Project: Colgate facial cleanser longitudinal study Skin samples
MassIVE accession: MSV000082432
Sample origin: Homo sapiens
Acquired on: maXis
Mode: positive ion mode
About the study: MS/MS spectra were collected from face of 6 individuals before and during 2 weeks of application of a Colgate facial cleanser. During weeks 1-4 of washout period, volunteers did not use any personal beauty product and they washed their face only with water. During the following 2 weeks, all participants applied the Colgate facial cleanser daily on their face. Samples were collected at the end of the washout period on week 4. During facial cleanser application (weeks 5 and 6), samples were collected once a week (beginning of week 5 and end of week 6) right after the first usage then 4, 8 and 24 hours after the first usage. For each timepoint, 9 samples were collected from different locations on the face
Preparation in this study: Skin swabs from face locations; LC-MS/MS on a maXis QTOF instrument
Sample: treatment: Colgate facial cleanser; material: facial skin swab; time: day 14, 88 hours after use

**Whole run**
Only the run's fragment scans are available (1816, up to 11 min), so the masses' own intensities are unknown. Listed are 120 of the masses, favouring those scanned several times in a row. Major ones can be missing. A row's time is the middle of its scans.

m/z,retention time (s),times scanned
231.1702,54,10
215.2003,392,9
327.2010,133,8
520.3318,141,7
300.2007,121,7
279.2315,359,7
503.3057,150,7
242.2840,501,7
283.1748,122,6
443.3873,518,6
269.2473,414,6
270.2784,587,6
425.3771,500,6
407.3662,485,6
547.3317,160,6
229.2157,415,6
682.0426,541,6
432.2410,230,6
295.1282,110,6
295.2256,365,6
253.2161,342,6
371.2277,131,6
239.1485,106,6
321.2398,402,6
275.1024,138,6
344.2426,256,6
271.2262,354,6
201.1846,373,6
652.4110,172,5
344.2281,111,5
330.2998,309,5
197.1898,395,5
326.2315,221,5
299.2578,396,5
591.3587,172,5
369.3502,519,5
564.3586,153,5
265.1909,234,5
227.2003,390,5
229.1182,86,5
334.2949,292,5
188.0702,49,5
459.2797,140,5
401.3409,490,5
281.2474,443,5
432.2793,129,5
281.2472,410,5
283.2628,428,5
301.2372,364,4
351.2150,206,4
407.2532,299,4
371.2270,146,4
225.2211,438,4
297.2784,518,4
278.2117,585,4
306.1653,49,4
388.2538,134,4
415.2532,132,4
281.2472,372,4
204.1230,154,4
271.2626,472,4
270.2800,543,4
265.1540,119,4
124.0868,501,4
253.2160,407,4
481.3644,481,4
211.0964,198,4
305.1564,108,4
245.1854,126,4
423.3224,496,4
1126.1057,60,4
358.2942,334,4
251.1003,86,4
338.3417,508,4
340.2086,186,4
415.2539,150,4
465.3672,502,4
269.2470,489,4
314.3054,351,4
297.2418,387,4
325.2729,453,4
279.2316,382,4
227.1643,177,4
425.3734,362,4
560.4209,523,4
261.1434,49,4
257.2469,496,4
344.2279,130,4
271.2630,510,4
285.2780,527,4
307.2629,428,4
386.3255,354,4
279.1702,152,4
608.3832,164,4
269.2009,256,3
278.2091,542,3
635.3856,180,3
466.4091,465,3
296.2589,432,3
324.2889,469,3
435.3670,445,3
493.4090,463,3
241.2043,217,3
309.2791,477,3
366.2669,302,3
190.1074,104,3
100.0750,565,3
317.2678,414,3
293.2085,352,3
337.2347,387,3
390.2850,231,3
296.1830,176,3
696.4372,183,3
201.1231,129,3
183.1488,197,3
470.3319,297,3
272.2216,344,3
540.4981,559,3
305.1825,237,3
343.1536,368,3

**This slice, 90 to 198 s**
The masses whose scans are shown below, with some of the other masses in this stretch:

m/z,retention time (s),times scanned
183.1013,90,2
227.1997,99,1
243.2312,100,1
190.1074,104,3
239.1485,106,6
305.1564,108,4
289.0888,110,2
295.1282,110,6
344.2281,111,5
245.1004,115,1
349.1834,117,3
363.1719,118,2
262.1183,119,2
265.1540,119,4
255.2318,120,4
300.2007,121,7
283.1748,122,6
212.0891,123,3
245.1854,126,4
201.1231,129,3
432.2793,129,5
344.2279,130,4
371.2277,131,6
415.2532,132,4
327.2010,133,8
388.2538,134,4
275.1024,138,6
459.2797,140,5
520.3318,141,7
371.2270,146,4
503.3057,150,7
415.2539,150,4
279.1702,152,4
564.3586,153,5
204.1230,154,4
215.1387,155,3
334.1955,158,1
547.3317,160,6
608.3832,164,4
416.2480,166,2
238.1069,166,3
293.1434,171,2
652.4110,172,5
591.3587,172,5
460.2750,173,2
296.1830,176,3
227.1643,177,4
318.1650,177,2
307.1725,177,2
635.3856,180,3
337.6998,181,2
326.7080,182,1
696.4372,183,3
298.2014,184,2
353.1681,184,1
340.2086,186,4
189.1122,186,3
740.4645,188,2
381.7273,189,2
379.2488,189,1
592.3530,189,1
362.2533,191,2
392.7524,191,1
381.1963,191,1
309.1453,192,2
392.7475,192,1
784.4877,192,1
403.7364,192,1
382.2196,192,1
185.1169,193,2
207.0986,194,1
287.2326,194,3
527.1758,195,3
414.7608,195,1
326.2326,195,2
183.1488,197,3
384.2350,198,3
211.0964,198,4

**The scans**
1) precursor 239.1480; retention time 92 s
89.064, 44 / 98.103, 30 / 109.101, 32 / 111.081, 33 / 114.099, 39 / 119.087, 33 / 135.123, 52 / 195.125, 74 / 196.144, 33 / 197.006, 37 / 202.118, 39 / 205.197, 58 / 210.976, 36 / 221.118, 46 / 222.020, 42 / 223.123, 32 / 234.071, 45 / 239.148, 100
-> Ion formula probably C10H23O6+. A better scan would help confirm this. Much of the strong signal is not assigned to this ion.

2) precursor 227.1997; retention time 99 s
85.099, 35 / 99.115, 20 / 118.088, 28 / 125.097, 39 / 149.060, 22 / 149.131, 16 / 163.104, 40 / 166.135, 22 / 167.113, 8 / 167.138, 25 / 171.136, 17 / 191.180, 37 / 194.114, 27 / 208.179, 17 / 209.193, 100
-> Ion C14H27O2+, likely [M+H]+ of C14H26O2; structure open. Much of the strong signal is not assigned to this ion.

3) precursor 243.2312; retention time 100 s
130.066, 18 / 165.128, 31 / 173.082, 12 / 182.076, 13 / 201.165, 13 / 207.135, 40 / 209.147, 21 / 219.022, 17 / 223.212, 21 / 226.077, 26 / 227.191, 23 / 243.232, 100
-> Ion formula probably C15H31O2+. Much of the strong signal is not assigned to this ion.

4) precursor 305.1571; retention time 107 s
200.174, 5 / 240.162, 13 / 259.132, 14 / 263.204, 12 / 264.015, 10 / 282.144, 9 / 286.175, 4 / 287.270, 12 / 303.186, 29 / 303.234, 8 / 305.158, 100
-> Ion formula probably C12H26NaO7+. Another ion of the same compound would help confirm this.

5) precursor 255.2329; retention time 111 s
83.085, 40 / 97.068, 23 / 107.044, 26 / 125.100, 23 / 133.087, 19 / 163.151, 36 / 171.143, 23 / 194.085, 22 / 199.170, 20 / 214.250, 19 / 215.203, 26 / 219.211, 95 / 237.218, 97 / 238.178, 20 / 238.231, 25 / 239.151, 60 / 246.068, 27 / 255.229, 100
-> Precursor loses 2 H2O to 219.211, C4H8 to 199.170. By mass alone: 83.085 C6H11+.

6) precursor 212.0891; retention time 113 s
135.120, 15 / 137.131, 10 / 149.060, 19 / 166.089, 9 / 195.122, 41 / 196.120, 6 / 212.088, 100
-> The ion is C8H15NNaO4+. Another ion of the same compound would help confirm this.

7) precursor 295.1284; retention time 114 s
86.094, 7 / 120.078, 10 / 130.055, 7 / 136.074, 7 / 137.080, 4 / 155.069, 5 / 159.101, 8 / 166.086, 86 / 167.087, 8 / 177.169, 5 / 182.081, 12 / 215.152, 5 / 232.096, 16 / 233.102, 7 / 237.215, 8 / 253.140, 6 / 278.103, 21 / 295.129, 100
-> [M+H]+ of C14H18N2O5; best candidate, uncertain: Glutamylphenylalanine, NC(CCC(=O)NC(Cc1ccccc1)C(=O)O)C(=O)O.
Possible structures for C14H18N2O5 [M+H]+ (probability):
Glutamylphenylalanine, NC(CCC(=O)NC(Cc1ccccc1)C(=O)O)C(=O)O: 0.57
something else: 0.43
Fragment ions:
m/z 295.129 precursor
m/z 278.103 C14H16NO5+ loss of NH3
m/z 232.096 C13H14NO3+ loss of CH5NO2
m/z 182.081 C9H12NO3+
m/z 166.086 C9H12NO2+
m/z 159.101 C8H15O3+
m/z 155.069 C8H11O3+
m/z 137.080 C5H13O4+

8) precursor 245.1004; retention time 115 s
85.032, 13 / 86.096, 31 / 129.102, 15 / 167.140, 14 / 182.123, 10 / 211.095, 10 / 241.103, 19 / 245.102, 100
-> [M+Na]+ of C10H14N4O2; best candidate, uncertain: 3-Isobutyl-1-methylxanthine, CC(C)Cn1c(=O)n(C)c(=O)c2[nH]cnc21.

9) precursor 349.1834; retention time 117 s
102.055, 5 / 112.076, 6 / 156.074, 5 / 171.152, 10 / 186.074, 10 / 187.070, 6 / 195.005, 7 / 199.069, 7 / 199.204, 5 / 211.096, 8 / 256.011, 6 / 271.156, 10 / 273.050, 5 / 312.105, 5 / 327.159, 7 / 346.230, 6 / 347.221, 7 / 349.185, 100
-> Ion formula probably C18H23F2N4O+. A better scan would help confirm this.

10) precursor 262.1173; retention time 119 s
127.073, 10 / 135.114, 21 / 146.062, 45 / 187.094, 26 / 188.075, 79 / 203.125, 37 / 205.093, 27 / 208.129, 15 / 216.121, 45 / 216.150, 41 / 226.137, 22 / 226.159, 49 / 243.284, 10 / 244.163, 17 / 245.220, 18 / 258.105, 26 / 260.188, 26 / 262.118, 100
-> Ion formula probably C13H16N3O3+. Much of the strong signal is not assigned to this ion.

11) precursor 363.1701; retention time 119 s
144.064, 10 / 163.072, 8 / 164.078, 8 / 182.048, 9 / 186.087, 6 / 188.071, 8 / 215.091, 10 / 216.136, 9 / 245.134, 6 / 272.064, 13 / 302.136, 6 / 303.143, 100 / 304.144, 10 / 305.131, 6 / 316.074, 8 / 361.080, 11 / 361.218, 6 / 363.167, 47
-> Ion formula probably C22H23N2O3+. A better scan would help confirm this. Much of the strong signal is not assigned to this ion.

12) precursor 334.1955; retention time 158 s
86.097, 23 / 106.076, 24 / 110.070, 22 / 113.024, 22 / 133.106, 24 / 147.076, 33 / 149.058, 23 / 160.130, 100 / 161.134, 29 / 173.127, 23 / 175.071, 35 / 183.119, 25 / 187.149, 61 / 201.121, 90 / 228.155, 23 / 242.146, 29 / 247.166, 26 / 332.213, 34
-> The ion is C14H28N3O6+. A better scan would help confirm this.

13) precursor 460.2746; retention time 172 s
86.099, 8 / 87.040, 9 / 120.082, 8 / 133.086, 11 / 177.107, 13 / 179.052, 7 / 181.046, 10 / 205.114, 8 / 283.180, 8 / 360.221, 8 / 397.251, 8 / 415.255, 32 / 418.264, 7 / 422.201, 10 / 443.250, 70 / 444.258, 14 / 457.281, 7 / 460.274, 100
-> Precursor loses NH3 to 443.250, C2H2O to 418.264, CH3NO to 415.255. By mass alone: 120.082 C8H10N+.

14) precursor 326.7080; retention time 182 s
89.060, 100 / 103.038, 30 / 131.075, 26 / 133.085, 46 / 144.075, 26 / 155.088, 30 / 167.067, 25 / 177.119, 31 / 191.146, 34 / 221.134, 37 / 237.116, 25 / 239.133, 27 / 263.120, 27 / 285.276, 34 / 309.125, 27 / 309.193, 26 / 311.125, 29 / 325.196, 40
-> By mass alone: 103.038 C4H7O3+, 89.060 C4H9O2+. Commonly read as 89.060 (polyethylene glycol unit), though other structures fit.

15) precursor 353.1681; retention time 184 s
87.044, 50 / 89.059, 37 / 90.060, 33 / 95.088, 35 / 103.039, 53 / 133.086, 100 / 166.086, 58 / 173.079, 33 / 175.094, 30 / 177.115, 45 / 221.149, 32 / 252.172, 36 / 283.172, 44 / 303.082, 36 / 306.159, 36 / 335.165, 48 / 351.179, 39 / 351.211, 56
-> By mass alone: 103.039 C4H7O3+, 89.059 C4H9O2+, 87.044 C4H7O2+. Commonly read as 89.059 (polyethylene glycol unit), though other structures fit.

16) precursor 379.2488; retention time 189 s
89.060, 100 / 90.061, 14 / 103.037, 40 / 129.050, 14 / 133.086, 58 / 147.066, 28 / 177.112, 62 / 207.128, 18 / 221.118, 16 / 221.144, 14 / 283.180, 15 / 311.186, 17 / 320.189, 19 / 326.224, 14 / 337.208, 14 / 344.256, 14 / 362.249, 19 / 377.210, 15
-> Precursor loses C5H8 to 311.186. By mass alone: 89.060 C4H9O2+. Commonly read as 89.060 (polyethylene glycol unit), though other structures fit.

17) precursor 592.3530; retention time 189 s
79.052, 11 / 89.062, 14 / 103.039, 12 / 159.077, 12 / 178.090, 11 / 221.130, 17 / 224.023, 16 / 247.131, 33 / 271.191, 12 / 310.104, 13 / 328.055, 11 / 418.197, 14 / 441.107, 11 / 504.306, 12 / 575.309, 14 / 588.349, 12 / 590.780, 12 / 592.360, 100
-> By mass alone: 103.039 C4H7O3+.

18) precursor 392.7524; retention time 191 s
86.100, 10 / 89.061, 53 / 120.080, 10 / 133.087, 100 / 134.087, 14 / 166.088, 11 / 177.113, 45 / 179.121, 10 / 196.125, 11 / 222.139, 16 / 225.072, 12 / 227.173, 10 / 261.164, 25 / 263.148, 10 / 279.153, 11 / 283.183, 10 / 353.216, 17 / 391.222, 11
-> By mass alone: 120.080 C8H10N+.

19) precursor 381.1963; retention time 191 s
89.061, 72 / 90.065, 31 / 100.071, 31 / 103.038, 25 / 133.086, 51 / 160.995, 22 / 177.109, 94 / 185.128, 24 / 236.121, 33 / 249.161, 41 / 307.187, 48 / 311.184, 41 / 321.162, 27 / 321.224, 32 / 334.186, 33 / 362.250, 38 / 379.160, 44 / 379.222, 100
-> By mass alone: 103.038 C4H7O3+.

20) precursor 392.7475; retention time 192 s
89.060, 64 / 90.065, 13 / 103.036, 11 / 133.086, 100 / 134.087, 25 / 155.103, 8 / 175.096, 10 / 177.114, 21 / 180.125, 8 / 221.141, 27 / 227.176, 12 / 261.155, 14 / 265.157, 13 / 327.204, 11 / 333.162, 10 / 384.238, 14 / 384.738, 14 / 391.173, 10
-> By mass alone: 89.060 C4H9O2+. Commonly read as 89.060 (polyethylene glycol unit), though other structures fit.

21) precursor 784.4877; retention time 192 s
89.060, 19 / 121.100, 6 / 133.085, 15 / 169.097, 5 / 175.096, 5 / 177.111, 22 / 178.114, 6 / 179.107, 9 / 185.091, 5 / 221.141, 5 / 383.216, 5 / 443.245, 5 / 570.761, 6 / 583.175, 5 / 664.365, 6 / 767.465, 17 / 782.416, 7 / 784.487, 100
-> Ion formula probably C34H74NO18+. A better scan would help confirm this.
Fragment ions:
m/z 784.487 precursor
m/z 767.465 C34H71O18+ loss of NH3
m/z 179.107 C11H15O2+
m/z 177.111 C8H17O4+
m/z 175.096 C8H15O4+
m/z 133.085 C6H13O3+
m/z 121.100 C9H13+
m/z 89.060 C4H9O2+

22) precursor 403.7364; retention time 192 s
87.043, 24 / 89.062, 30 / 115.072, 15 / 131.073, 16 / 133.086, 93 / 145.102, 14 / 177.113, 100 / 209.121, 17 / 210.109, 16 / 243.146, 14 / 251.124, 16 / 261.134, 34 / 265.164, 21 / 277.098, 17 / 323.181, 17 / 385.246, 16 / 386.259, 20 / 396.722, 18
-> By mass alone: 145.102 C11H13+, 87.043 C4H7O2+.

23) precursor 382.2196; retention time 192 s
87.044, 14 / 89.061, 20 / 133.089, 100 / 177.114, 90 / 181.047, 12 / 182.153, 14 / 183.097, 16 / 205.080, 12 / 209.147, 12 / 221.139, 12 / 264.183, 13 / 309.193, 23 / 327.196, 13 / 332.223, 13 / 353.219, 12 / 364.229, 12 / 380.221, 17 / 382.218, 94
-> By mass alone: 89.061 C4H9O2+, 87.044 C4H7O2+. Commonly read as 89.061 (polyethylene glycol unit), though other structures fit.

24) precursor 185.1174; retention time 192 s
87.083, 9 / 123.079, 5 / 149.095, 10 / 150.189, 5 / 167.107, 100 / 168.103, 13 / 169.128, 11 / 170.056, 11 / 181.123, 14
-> Ion C10H17O3+, likely [M+H]+ of C10H16O3; structure open.
Fragment ions:
m/z 167.107 C10H15O2+ loss of H2O
m/z 149.095 C10H13O+ loss of 2 H2O
m/z 123.079 C8H11O+ loss of C2H6O2

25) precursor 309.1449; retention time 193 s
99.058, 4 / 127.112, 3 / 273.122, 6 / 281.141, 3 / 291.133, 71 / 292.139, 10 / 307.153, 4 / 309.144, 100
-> Ion C15H21N2O5+, likely [M+H]+ of C15H20N2O5; structure open.
Fragment ions:
m/z 309.144 precursor
m/z 291.133 C15H19N2O4+ loss of H2O
m/z 273.122 C15H17N2O3+ loss of 2 H2O
m/z 127.112 C8H15O+

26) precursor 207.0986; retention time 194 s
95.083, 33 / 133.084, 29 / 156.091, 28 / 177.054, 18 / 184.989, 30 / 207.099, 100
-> Elutes with scan 24, and the two masses fit one molecule, C10H16O3, as [M+H]+ there and [M+Na]+ here. That would make the ion C10H16NaO3+.

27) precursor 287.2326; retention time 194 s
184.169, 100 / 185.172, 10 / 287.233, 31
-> [M+H]+ of C15H30N2O3, probably carboxymethyl-dimethyl-[3-(octanoylamino)propyl]azanium, CCCCCCCC(=O)NCCC[N+](C)(C)CC(=O)[O-].
Possible structures for C15H30N2O3 [M+H]+ (probability):
carboxymethyl-dimethyl-[3-(octanoylamino)propyl]azanium, CCCCCCCC(=O)NCCC[N+](C)(C)CC(=O)[O-]: 0.81
something else: 0.19
Fragment ions:
m/z 287.233 precursor
m/z 184.169 C11H22NO+ from *CCCNC(=O)CCCCCCC

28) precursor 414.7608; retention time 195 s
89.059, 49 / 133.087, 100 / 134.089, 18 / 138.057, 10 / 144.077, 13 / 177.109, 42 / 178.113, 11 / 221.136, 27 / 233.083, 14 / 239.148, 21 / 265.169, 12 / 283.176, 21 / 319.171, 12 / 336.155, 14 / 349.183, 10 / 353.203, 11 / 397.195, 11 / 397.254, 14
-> By mass alone: 89.059 C4H9O2+. Commonly read as 89.059 (polyethylene glycol unit), though other structures fit.

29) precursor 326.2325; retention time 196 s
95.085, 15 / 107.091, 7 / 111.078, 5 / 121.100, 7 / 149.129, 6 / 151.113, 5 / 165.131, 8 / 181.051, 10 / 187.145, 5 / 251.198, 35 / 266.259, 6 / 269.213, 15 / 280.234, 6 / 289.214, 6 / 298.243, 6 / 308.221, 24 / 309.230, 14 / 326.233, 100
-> The ion is C18H32NO4+.

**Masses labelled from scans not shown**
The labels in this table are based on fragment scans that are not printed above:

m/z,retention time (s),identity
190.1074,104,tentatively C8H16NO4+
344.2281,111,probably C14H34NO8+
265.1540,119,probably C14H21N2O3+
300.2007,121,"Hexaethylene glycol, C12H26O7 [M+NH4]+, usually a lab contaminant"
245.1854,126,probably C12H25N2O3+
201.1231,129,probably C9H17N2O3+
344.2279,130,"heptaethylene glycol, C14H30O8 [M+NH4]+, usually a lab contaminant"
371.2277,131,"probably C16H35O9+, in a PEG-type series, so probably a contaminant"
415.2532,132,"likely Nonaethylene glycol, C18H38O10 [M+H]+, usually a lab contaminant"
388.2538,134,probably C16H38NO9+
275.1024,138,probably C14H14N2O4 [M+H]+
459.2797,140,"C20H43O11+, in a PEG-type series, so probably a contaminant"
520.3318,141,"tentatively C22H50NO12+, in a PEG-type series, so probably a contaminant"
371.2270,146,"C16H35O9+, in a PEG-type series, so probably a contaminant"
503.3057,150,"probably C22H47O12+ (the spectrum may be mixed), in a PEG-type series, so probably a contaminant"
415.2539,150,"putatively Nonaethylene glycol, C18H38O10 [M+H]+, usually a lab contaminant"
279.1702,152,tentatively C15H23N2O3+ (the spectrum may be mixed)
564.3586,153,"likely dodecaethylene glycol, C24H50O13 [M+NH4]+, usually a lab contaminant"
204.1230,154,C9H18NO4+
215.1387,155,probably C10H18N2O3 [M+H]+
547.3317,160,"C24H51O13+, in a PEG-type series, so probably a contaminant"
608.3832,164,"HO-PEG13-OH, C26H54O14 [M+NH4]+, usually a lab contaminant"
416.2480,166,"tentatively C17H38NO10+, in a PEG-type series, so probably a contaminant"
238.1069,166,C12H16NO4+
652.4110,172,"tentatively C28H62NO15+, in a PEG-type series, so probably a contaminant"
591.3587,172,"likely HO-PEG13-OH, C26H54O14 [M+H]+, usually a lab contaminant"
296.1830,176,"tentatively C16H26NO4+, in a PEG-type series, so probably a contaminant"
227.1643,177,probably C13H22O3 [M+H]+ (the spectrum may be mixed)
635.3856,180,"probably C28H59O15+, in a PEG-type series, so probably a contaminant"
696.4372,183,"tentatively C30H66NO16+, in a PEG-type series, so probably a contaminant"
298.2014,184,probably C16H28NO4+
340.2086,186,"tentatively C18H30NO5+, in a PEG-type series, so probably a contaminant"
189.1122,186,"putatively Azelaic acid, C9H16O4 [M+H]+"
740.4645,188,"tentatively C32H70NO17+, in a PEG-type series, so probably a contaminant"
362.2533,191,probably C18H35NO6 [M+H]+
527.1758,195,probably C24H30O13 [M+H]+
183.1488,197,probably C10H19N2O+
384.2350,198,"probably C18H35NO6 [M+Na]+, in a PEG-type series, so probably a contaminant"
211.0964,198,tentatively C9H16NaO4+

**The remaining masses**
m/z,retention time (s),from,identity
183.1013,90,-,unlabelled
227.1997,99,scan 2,probably C14H26O2 [M+H]+ (the spectrum may be mixed)
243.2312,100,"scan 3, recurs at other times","tentatively C15H31O2+ (the spectrum may be mixed) (perhaps background, or a peak's tail)"
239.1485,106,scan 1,"tentatively C10H23O6+ (the spectrum may be mixed), in a PEG-type series, so probably a contaminant"
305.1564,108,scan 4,tentatively C12H26NaO7+
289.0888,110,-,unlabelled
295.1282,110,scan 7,"tentatively Glutamylphenylalanine, C14H18N2O5 [M+H]+"
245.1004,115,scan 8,"tentatively 3-Isobutyl-1-methylxanthine, C10H14N4O2 [M+Na]+"
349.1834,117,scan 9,tentatively C18H23F2N4O+
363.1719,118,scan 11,tentatively C22H23N2O3+ (the spectrum may be mixed)
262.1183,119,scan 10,tentatively C13H16N3O3+ (the spectrum may be mixed)
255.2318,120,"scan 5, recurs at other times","unlabelled (perhaps background, or a peak's tail)"
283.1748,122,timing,"probably [M+H]+ of the molecule that gives 300.2007 (Hexaethylene glycol), usually a lab contaminant"
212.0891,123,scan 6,probably C8H15NNaO4+
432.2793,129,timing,"probably [M+NH4]+ of the molecule that gives 415.2532 (likely Nonaethylene glycol), usually a lab contaminant"
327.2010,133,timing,"probably [M+H]+ of the molecule that gives 344.2279 (heptaethylene glycol), usually a lab contaminant"
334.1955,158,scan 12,probably C14H28N3O6+
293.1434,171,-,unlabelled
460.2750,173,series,"likely a PEG-type polymer or detergent, in a series with steps of C2H4O"
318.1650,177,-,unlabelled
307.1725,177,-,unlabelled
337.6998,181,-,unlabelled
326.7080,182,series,"likely a PEG-type polymer or detergent, in a series with steps of C2H4O"
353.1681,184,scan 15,unlabelled
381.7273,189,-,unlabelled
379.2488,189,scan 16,unlabelled
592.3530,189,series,"likely a PEG-type polymer or detergent, in a series with steps of C2H4O"
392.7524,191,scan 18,unlabelled
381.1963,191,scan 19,unlabelled
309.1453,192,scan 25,probably C15H20N2O5 [M+H]+
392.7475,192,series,"likely a PEG-type polymer or detergent, in a series with steps of C2H4O"
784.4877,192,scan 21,"tentatively C34H74NO18+, in a PEG-type series, so probably a contaminant"
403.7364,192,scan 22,unlabelled
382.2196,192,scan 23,unlabelled
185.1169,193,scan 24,probably C10H16O3 [M+H]+
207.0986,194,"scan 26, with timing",probably [M+Na]+ of the molecule that gives 185.1169 (C10H16O3)
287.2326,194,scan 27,"likely carboxymethyl-dimethyl-[3-(octanoylamino)propyl]azanium, C15H30N2O3 [M+H]+, usually a lab contaminant"
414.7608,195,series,"likely a PEG-type polymer or detergent, in a series with steps of C2H4O"
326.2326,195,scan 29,probably C18H32NO4+

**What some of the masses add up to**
- At 121 s, 2 masses probably come from one molecule, Hexaethylene glycol (C12H26O7), usually a lab contaminant: 300.2007 [M+NH4]+ and 283.1748 [M+H]+.
- At 130 s, 2 masses probably come from one molecule, heptaethylene glycol (C14H30O8), usually a lab contaminant: 344.2279 [M+NH4]+ and 327.2010 [M+H]+.
- At 132 s, 2 masses probably come from one molecule, likely Nonaethylene glycol (C18H38O10), usually a lab contaminant: 415.2532 [M+H]+ and 432.2793 [M+NH4]+.
- At 193 s, 2 masses probably come from one molecule, C10H16O3: 185.1169 [M+H]+ and 207.0986 [M+Na]+.